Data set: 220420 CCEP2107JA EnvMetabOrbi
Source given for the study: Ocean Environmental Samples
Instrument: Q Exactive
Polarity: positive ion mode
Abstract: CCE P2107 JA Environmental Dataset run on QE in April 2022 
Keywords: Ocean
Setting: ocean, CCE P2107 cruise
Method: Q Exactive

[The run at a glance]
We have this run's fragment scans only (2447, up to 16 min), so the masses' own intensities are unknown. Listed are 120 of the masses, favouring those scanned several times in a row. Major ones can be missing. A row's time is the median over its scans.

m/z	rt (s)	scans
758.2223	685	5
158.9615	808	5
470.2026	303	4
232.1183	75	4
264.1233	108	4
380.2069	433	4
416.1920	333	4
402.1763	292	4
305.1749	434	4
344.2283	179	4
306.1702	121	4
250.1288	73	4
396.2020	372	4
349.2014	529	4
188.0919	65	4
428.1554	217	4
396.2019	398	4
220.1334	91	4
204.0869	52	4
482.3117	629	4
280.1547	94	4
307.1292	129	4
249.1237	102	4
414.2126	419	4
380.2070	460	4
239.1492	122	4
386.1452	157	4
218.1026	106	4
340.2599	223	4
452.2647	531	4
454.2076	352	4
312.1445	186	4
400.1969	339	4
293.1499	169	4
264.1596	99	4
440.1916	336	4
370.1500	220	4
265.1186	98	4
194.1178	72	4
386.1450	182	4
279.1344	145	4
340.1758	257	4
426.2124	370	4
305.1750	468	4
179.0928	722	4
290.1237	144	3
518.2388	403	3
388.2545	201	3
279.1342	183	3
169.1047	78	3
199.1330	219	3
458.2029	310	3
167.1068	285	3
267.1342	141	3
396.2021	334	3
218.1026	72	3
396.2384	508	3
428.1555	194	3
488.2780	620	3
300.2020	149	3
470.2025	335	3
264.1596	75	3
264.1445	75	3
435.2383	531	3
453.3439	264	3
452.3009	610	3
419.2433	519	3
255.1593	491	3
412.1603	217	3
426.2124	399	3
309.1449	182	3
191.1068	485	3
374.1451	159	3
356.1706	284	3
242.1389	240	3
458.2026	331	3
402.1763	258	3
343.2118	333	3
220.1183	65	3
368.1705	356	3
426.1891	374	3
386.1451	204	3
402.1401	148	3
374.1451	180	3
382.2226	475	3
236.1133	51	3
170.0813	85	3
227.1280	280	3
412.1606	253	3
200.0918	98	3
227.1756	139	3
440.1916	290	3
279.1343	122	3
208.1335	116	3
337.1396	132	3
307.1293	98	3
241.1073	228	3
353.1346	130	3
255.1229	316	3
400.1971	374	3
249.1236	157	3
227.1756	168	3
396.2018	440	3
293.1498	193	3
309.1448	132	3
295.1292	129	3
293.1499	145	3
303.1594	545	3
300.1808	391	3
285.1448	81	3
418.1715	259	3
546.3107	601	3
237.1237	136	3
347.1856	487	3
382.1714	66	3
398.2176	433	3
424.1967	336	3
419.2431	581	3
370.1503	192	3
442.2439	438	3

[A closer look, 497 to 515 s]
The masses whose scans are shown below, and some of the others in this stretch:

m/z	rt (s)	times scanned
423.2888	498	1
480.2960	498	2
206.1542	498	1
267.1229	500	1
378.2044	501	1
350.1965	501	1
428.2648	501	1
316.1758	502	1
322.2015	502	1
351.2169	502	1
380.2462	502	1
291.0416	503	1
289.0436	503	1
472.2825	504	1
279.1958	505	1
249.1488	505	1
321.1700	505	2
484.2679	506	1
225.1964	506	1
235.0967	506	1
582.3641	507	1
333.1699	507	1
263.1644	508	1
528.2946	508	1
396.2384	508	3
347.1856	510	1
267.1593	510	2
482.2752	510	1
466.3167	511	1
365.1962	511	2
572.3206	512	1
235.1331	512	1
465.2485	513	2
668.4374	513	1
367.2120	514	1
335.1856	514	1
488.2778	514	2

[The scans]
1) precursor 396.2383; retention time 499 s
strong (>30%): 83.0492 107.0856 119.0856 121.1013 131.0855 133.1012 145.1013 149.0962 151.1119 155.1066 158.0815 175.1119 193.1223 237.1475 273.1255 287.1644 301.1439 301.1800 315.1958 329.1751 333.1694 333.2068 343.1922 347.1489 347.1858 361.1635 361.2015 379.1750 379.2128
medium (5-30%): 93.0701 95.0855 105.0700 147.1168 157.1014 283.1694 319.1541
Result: The ion is C21H34NO6+.
Annotated peaks:
- 83.0492: C5H7O+
- 93.0701: C7H9+
- 95.0855: C7H11+
- 105.0700: C8H9+
- 107.0856: C8H11+
- 119.0856: C9H11+
- 147.1168: C11H15+
- 151.1119: C10H15O+
- 155.1066: C9H15O2+
- 157.1014: C12H13+
- 158.0815: C7H12NO3+
- 175.1119: C12H15O+
- 193.1223: C12H17O2+
- 283.1694: C19H23O2+
- 287.1644: C18H23O3+
- 301.1439: C18H21O4+
- 301.1800: C19H25O3+
- 315.1958: C20H27O3+
- 319.1541: C18H23O5+
- 329.1751: C20H25O4+
- 333.1694: C19H25O5+
- 333.2068: C20H29O4+
- 347.1858: C20H27O5+
- 361.2015: C21H29O5+
- 379.2128: C21H31O6+

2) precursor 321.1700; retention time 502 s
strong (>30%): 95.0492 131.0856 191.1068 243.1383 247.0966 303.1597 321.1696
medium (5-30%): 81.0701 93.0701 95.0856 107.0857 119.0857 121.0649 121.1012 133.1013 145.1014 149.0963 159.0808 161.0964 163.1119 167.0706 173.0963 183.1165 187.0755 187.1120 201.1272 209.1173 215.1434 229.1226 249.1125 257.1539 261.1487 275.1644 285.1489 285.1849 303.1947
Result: C18H25O5+; most likely C18H24O5 as [M+H]+. No structure assigned.
Chance of each structure for C18H24O5 [M+H]+:
- CC=CC=CC(=O)C1=C(O)C2(C)C(=O)C(C)(O)C1CC2OCC (in silico) (12%)
- not listed (88%)
Annotated peaks:
- 81.0701: C6H9+
- 93.0701: C7H9+
- 95.0492: C6H7O+
- 95.0856: C7H11+
- 107.0857: C8H11+
- 119.0857: C9H11+
- 121.0649: C8H9O+
- 159.0808: C11H11O+
- 161.0964: C11H13O+
- 163.1119: C11H15O+
- 167.0706: C9H11O3+
- 173.0963: C12H13O+
- 183.1165: C14H15+
- 187.0755: C12H11O2+
- 187.1120: C13H15O+
- 191.1068: C12H15O2+
- 201.1272: C14H17O+
- 209.1173: C12H17O3+
- 215.1434: C15H19O+
- 229.1226: C15H17O2+
- 243.1383: C16H19O2+
- 247.0966: C14H15O4+
- 249.1125: C14H17O4+
- 257.1539: C17H21O2+
- 261.1487: C16H21O3+
- 275.1644: C17H23O3+
- 285.1489: C18H21O3+
- 303.1597: C18H23O4+
- 321.1696: precursor

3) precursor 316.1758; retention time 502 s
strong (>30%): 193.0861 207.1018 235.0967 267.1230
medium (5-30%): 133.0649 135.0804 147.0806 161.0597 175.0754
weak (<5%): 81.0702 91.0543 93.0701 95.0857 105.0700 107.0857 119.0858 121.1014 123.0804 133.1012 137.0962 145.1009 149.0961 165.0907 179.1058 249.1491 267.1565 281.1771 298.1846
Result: C15H26NO6+; most likely C15H22O6 as [M+NH4]+. No structure assigned.
Annotated peaks:
- 133.0649: C9H9O+
- 135.0804: C9H11O+
- 147.0806: C10H11O+
- 161.0597: C10H9O2+
- 207.1018: C12H15O3+
- 235.0967: C13H15O4+
- 267.1230: C14H19O5+

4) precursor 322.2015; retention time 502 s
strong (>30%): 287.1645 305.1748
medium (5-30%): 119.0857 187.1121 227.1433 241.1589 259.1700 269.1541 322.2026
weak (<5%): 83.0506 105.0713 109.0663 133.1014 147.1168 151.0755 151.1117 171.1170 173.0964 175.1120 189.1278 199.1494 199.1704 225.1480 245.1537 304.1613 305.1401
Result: C18H28NO4+; most likely C18H24O4 as [M+NH4]+. No structure assigned.
Chance of each structure for C18H24O4 [M+NH4]+:
- CC1=CC(=O)C(C)(CCC(=O)O)C2C3CC4CC12CC4(C)O3 (14%)
- CC(C=CC1(O)C(C)=C(C2CC2)C(=O)CC1(C)C)=CC(=O)O (13%)
- C=CCC1=C(C)C(O)(C=CC(C)=CC(=O)O)C(C)(C)CC1=O (6%)
- CC12CCC34CC3(CC(=O)O)C(=O)CCC4C1(C)CCC2=O (6%)
- not listed (61%)
Annotated peaks:
- 119.0857: C9H11+
- 151.0755: C9H11O2+
- 187.1121: C13H15O+
- 189.1278: C13H17O+
- 225.1480: C13H21O3+
- 227.1433: C16H19O+
- 241.1589: C17H21O+
- 259.1700: C17H23O2+
- 269.1541: C18H21O2+
- 287.1645: C18H23O3+
- 305.1748: C18H25O4+
- 322.2026: precursor

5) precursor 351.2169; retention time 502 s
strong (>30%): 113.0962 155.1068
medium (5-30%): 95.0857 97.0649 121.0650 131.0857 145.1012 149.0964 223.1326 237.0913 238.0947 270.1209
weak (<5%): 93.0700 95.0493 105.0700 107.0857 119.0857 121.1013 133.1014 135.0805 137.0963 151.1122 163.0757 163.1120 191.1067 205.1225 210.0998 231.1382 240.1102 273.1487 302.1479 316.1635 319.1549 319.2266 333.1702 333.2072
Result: The ion is C20H31O5+.
Annotated peaks:
- 95.0857: C7H11+
- 97.0649: C6H9O+
- 107.0857: C8H11+
- 113.0962: C7H13O+
- 121.0650: C8H9O+
- 155.1068: C9H15O2+
- 223.1326: C13H19O3+

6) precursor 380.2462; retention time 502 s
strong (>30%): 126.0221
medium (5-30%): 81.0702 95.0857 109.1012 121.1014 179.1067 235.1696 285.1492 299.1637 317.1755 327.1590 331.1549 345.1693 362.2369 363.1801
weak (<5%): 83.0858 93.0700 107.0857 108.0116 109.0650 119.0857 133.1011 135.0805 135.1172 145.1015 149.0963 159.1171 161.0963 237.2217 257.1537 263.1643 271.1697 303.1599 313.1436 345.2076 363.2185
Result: C18H38NO5S+; most likely C18H37NO5S as [M+H]+. No structure assigned.
Annotated peaks:
- 81.0702: C6H9+
- 83.0858: C6H11+
- 93.0700: C7H9+
- 95.0857: C7H11+
- 107.0857: C8H11+
- 109.1012: C8H13+
- 126.0221: C2H8NO3S+
- 179.1067: C11H15O2+
- 235.1696: C15H23O2+
- 237.2217: C16H29O+
- 362.2369: C18H36NO4S+

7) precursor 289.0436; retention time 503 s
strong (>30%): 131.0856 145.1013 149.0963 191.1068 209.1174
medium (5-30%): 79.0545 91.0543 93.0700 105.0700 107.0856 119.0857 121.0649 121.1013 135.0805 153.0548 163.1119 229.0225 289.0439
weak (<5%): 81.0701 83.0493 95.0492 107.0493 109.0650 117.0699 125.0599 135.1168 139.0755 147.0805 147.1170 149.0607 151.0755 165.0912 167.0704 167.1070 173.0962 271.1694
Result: C12H18BrO3+; most likely C12H17BrO3 as [M+H]+. No structure assigned.
Annotated peaks:
- 79.0545: C6H7+
- 91.0543: C7H7+
- 93.0700: C7H9+
- 105.0700: C8H9+
- 107.0493: C7H7O+
- 107.0856: C8H11+
- 119.0857: C9H11+
- 121.0649: C8H9O+
- 135.0805: C9H11O+
- 147.0805: C10H11O+
- 153.0548: C8H9O3+
- 163.1119: C11H15O+
- 165.0912: C10H13O2+
- 173.0962: C12H13O+
- 191.1068: C12H15O2+
- 209.1174: C12H17O3+
- 229.0225: C10H14BrO+
- 289.0439: precursor

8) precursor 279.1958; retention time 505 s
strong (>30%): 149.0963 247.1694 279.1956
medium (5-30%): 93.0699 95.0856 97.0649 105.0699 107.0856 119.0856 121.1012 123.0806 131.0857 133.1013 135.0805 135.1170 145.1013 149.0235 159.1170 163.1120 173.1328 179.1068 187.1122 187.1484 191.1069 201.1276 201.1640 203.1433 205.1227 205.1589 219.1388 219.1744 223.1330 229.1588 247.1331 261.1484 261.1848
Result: The ion is C17H27O3+.
Annotated peaks:
- 93.0699: C7H9+
- 95.0856: C7H11+
- 97.0649: C6H9O+
- 105.0699: C8H9+
- 107.0856: C8H11+
- 119.0856: C9H11+
- 123.0806: C8H11O+
- 135.0805: C9H11O+
- 135.1170: C10H15+
- 159.1170: C12H15+
- 163.1120: C11H15O+
- 173.1328: C13H17+
- 179.1068: C11H15O2+
- 187.1484: C14H19+
- 191.1069: C12H15O2+
- 201.1276: C14H17O+
- 201.1640: C15H21+
- 203.1433: C14H19O+
- 205.1227: C13H17O2+
- 205.1589: C14H21O+
- 219.1388: C14H19O2+
- 219.1744: C15H23O+
- 223.1330: C13H19O3+
- 229.1588: C16H21O+
- 247.1694: C16H23O2+
- 261.1848: C17H25O2+
- 279.1956: precursor

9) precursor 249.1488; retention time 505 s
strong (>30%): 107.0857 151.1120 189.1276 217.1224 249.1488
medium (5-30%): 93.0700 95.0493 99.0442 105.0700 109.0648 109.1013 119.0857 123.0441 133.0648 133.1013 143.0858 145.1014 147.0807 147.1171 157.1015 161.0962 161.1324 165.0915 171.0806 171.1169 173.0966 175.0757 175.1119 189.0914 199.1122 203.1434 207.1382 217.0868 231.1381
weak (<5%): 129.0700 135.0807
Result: The ion is C15H21O3+.
Annotated peaks:
- 93.0700: C7H9+
- 95.0493: C6H7O+
- 99.0442: C5H7O2+
- 105.0700: C8H9+
- 107.0857: C8H11+
- 109.0648: C7H9O+
- 109.1013: C8H13+
- 119.0857: C9H11+
- 123.0441: C7H7O2+
- 129.0700: C10H9+
- 133.0648: C9H9O+
- 135.0807: C9H11O+
- 143.0858: C11H11+
- 147.0807: C10H11O+
- 147.1171: C11H15+
- 151.1120: C10H15O+
- 157.1015: C12H13+
- 161.0962: C11H13O+
- 161.1324: C12H17+
- 165.0915: C10H13O2+
- 171.0806: C12H11O+
- 171.1169: C13H15+
- 173.0966: C12H13O+
- 175.0757: C11H11O2+
- 175.1119: C12H15O+
- 189.0914: C12H13O2+
- 189.1276: C13H17O+
- 199.1122: C14H15O+
- 203.1434: C14H19O+
- 207.1382: C13H19O2+
- 217.1224: C14H17O2+
- 231.1381: C15H19O2+
- 249.1488: precursor

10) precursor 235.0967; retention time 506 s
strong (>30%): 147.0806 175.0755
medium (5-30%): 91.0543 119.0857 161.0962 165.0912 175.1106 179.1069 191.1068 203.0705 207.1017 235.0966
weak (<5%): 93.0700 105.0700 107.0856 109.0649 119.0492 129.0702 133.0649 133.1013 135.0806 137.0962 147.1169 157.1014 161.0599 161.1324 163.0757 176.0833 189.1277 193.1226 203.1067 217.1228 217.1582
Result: The ion is C13H15O4+.
Annotated peaks:
- 91.0543: C7H7+
- 105.0700: C8H9+
- 109.0649: C7H9O+
- 119.0857: C9H11+
- 147.0806: C10H11O+
- 147.1169: C11H15+
- 161.0962: C11H13O+
- 165.0912: C10H13O2+
- 175.0755: C11H11O2+
- 179.1069: C11H15O2+
- 191.1068: C12H15O2+
- 203.0705: C12H11O3+
- 207.1017: C12H15O3+
- 235.0966: precursor

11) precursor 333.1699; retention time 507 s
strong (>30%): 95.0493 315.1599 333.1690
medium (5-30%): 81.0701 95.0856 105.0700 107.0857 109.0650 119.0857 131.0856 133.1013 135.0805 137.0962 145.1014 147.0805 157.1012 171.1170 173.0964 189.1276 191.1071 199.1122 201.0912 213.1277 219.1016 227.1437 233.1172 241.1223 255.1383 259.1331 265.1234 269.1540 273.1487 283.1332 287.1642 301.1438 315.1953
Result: The ion is C19H25O5+.
Annotated peaks:
- 81.0701: C6H9+
- 95.0493: C6H7O+
- 95.0856: C7H11+
- 105.0700: C8H9+
- 107.0857: C8H11+
- 109.0650: C7H9O+
- 119.0857: C9H11+
- 135.0805: C9H11O+
- 137.0962: C9H13O+
- 147.0805: C10H11O+
- 157.1012: C12H13+
- 171.1170: C13H15+
- 173.0964: C12H13O+
- 189.1276: C13H17O+
- 191.1071: C12H15O2+
- 199.1122: C14H15O+
- 201.0912: C13H13O2+
- 213.1277: C15H17O+
- 219.1016: C13H15O3+
- 227.1437: C16H19O+
- 233.1172: C14H17O3+
- 241.1223: C16H17O2+
- 255.1383: C17H19O2+
- 259.1331: C16H19O3+
- 265.1234: C18H17O2+
- 269.1540: C18H21O2+
- 273.1487: C17H21O3+
- 283.1332: C18H19O3+
- 287.1642: C18H23O3+
- 301.1438: C18H21O4+
- 315.1599: C19H23O4+
- 333.1690: precursor

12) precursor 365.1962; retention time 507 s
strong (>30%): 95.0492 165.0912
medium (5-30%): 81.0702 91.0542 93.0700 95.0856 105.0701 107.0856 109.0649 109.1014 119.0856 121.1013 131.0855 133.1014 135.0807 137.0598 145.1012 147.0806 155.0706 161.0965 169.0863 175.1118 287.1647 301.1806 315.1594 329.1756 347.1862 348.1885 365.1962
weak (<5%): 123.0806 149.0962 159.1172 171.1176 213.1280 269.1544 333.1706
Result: The ion is C20H29O6+.
Annotated peaks:
- 81.0702: C6H9+
- 91.0542: C7H7+
- 93.0700: C7H9+
- 95.0492: C6H7O+
- 95.0856: C7H11+
- 105.0701: C8H9+
- 107.0856: C8H11+
- 109.0649: C7H9O+
- 109.1014: C8H13+
- 119.0856: C9H11+
- 123.0806: C8H11O+
- 135.0807: C9H11O+
- 137.0598: C8H9O2+
- 147.0806: C10H11O+
- 155.0706: C8H11O3+
- 159.1172: C12H15+
- 161.0965: C11H13O+
- 165.0912: C10H13O2+
- 169.0863: C9H13O3+
- 171.1176: C13H15+
- 175.1118: C12H15O+
- 213.1280: C15H17O+
- 269.1544: C18H21O2+
- 287.1647: C18H23O3+
- 301.1806: C19H25O3+
- 315.1594: C19H23O4+
- 329.1756: C20H25O4+
- 333.1706: C19H25O5+
- 347.1862: C20H27O5+
- 365.1962: precursor

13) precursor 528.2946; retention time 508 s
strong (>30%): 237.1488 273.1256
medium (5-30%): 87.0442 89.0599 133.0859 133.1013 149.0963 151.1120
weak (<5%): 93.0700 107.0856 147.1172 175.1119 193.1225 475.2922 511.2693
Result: By mass alone: 151.1120 C10H15O+, 89.0599 C4H9O2+, 87.0442 C4H7O2+. Commonly read as 89.0599 (polyethylene glycol unit), though other structures fit.

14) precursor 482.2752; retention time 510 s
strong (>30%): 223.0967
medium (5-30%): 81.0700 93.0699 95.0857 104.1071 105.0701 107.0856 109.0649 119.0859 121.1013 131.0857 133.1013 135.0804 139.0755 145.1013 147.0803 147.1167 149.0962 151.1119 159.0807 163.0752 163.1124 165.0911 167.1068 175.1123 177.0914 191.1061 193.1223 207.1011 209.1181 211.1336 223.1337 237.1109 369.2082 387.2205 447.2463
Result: C25H40NO8+; most likely C25H36O8 as [M+NH4]+. No structure assigned. This scan alone may not settle the call.
Annotated peaks:
- 81.0700: C6H9+
- 93.0699: C7H9+
- 95.0857: C7H11+
- 105.0701: C8H9+
- 107.0856: C8H11+
- 109.0649: C7H9O+
- 119.0859: C9H11+
- 135.0804: C9H11O+
- 139.0755: C8H11O2+
- 147.0803: C10H11O+
- 147.1167: C11H15+
- 151.1119: C10H15O+
- 159.0807: C11H11O+
- 163.0752: C10H11O2+
- 163.1124: C11H15O+
- 165.0911: C10H13O2+
- 167.1068: C10H15O2+
- 175.1123: C12H15O+
- 177.0914: C11H13O2+
- 191.1061: C12H15O2+
- 193.1223: C12H17O2+
- 207.1011: C12H15O3+
- 209.1181: C12H17O3+
- 211.1336: C12H19O3+
- 223.0967: C12H15O4+
- 223.1337: C13H19O3+

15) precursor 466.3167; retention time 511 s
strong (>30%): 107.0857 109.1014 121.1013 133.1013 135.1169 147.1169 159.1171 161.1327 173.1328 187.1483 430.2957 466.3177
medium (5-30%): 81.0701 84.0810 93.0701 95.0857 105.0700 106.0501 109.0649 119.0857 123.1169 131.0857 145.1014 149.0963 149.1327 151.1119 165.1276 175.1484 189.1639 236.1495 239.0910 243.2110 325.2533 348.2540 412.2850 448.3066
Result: The ion is C26H44NO6+.
Annotated peaks:
- 81.0701: C6H9+
- 84.0810: C5H10N+
- 93.0701: C7H9+
- 95.0857: C7H11+
- 105.0700: C8H9+
- 106.0501: C3H8NO3+
- 107.0857: C8H11+
- 109.0649: C7H9O+
- 109.1014: C8H13+
- 119.0857: C9H11+
- 123.1169: C9H15+
- 135.1169: C10H15+
- 147.1169: C11H15+
- 149.1327: C11H17+
- 151.1119: C10H15O+
- 159.1171: C12H15+
- 161.1327: C12H17+
- 165.1276: C11H17O+
- 173.1328: C13H17+
- 175.1484: C13H19+
- 187.1483: C14H19+
- 189.1639: C14H21+
- 236.1495: C10H22NO5+
- 239.0910: C12H15O5+
- 243.2110: C18H27+
- 325.2533: C23H33O+
- 348.2540: C21H34NO3+
- 412.2850: C26H38NO3+
- 430.2957: C26H40NO4+
- 448.3066: C26H42NO5+
- 466.3177: precursor

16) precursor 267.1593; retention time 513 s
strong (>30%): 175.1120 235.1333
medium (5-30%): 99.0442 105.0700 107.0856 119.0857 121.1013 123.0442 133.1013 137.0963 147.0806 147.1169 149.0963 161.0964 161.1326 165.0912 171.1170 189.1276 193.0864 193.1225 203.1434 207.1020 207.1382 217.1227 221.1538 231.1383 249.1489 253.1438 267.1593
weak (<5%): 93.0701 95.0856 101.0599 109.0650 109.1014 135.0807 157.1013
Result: The ion is C15H23O4+.
Annotated peaks:
- 93.0701: C7H9+
- 99.0442: C5H7O2+
- 105.0700: C8H9+
- 107.0856: C8H11+
- 119.0857: C9H11+
- 123.0442: C7H7O2+
- 137.0963: C9H13O+
- 147.0806: C10H11O+
- 147.1169: C11H15+
- 157.1013: C12H13+
- 161.0964: C11H13O+
- 161.1326: C12H17+
- 165.0912: C10H13O2+
- 171.1170: C13H15+
- 175.1120: C12H15O+
- 189.1276: C13H17O+
- 193.0864: C11H13O3+
- 193.1225: C12H17O2+
- 203.1434: C14H19O+
- 207.1020: C12H15O3+
- 207.1382: C13H19O2+
- 217.1227: C14H17O2+
- 221.1538: C14H21O2+
- 231.1383: C15H19O2+
- 235.1333: C14H19O3+
- 249.1489: C15H21O3+
- 253.1438: C14H21O4+
- 267.1593: precursor

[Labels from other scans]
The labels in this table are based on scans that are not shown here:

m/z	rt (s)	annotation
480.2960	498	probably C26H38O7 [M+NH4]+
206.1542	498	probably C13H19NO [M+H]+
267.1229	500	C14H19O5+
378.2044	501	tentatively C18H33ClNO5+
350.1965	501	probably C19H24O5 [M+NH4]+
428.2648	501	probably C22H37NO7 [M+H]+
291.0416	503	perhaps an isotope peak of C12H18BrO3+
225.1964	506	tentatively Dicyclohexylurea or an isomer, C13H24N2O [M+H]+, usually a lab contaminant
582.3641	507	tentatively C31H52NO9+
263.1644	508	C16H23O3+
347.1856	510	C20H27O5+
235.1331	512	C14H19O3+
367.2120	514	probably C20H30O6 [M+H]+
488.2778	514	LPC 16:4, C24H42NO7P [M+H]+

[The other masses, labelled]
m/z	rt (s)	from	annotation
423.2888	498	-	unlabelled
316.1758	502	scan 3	probably C15H22O6 [M+NH4]+
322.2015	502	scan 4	probably C18H24O4 [M+NH4]+
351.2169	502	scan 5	C20H31O5+
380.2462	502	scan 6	probably C18H37NO5S [M+H]+
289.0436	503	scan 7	probably C12H17BrO3 [M+H]+
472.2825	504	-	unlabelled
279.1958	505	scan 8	C17H27O3+
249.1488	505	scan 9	C15H21O3+
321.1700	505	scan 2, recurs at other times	probably C18H24O5 [M+H]+ (perhaps background, or a peak's tail)
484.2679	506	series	likely a PEG-type polymer or detergent, in a series with steps of C2H4O
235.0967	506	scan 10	C13H15O4+
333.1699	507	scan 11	C19H25O5+
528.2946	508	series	likely a PEG-type polymer or detergent, in a series with steps of C2H4O
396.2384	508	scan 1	C21H34NO6+
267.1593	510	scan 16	C15H23O4+
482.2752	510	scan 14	probably C25H36O8 [M+NH4]+
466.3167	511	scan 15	C26H44NO6+
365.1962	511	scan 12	C20H29O6+
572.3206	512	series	likely a PEG-type polymer or detergent, in a series with steps of C2H4O
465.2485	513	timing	probably [M+H]+ of the molecule that gives 482.2752 (C25H36O8)
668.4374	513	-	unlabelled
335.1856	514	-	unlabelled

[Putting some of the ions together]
- At 510 s, 2 masses probably come from one molecule, C25H36O8: 482.2752 [M+NH4]+ and 465.2485 [M+H]+.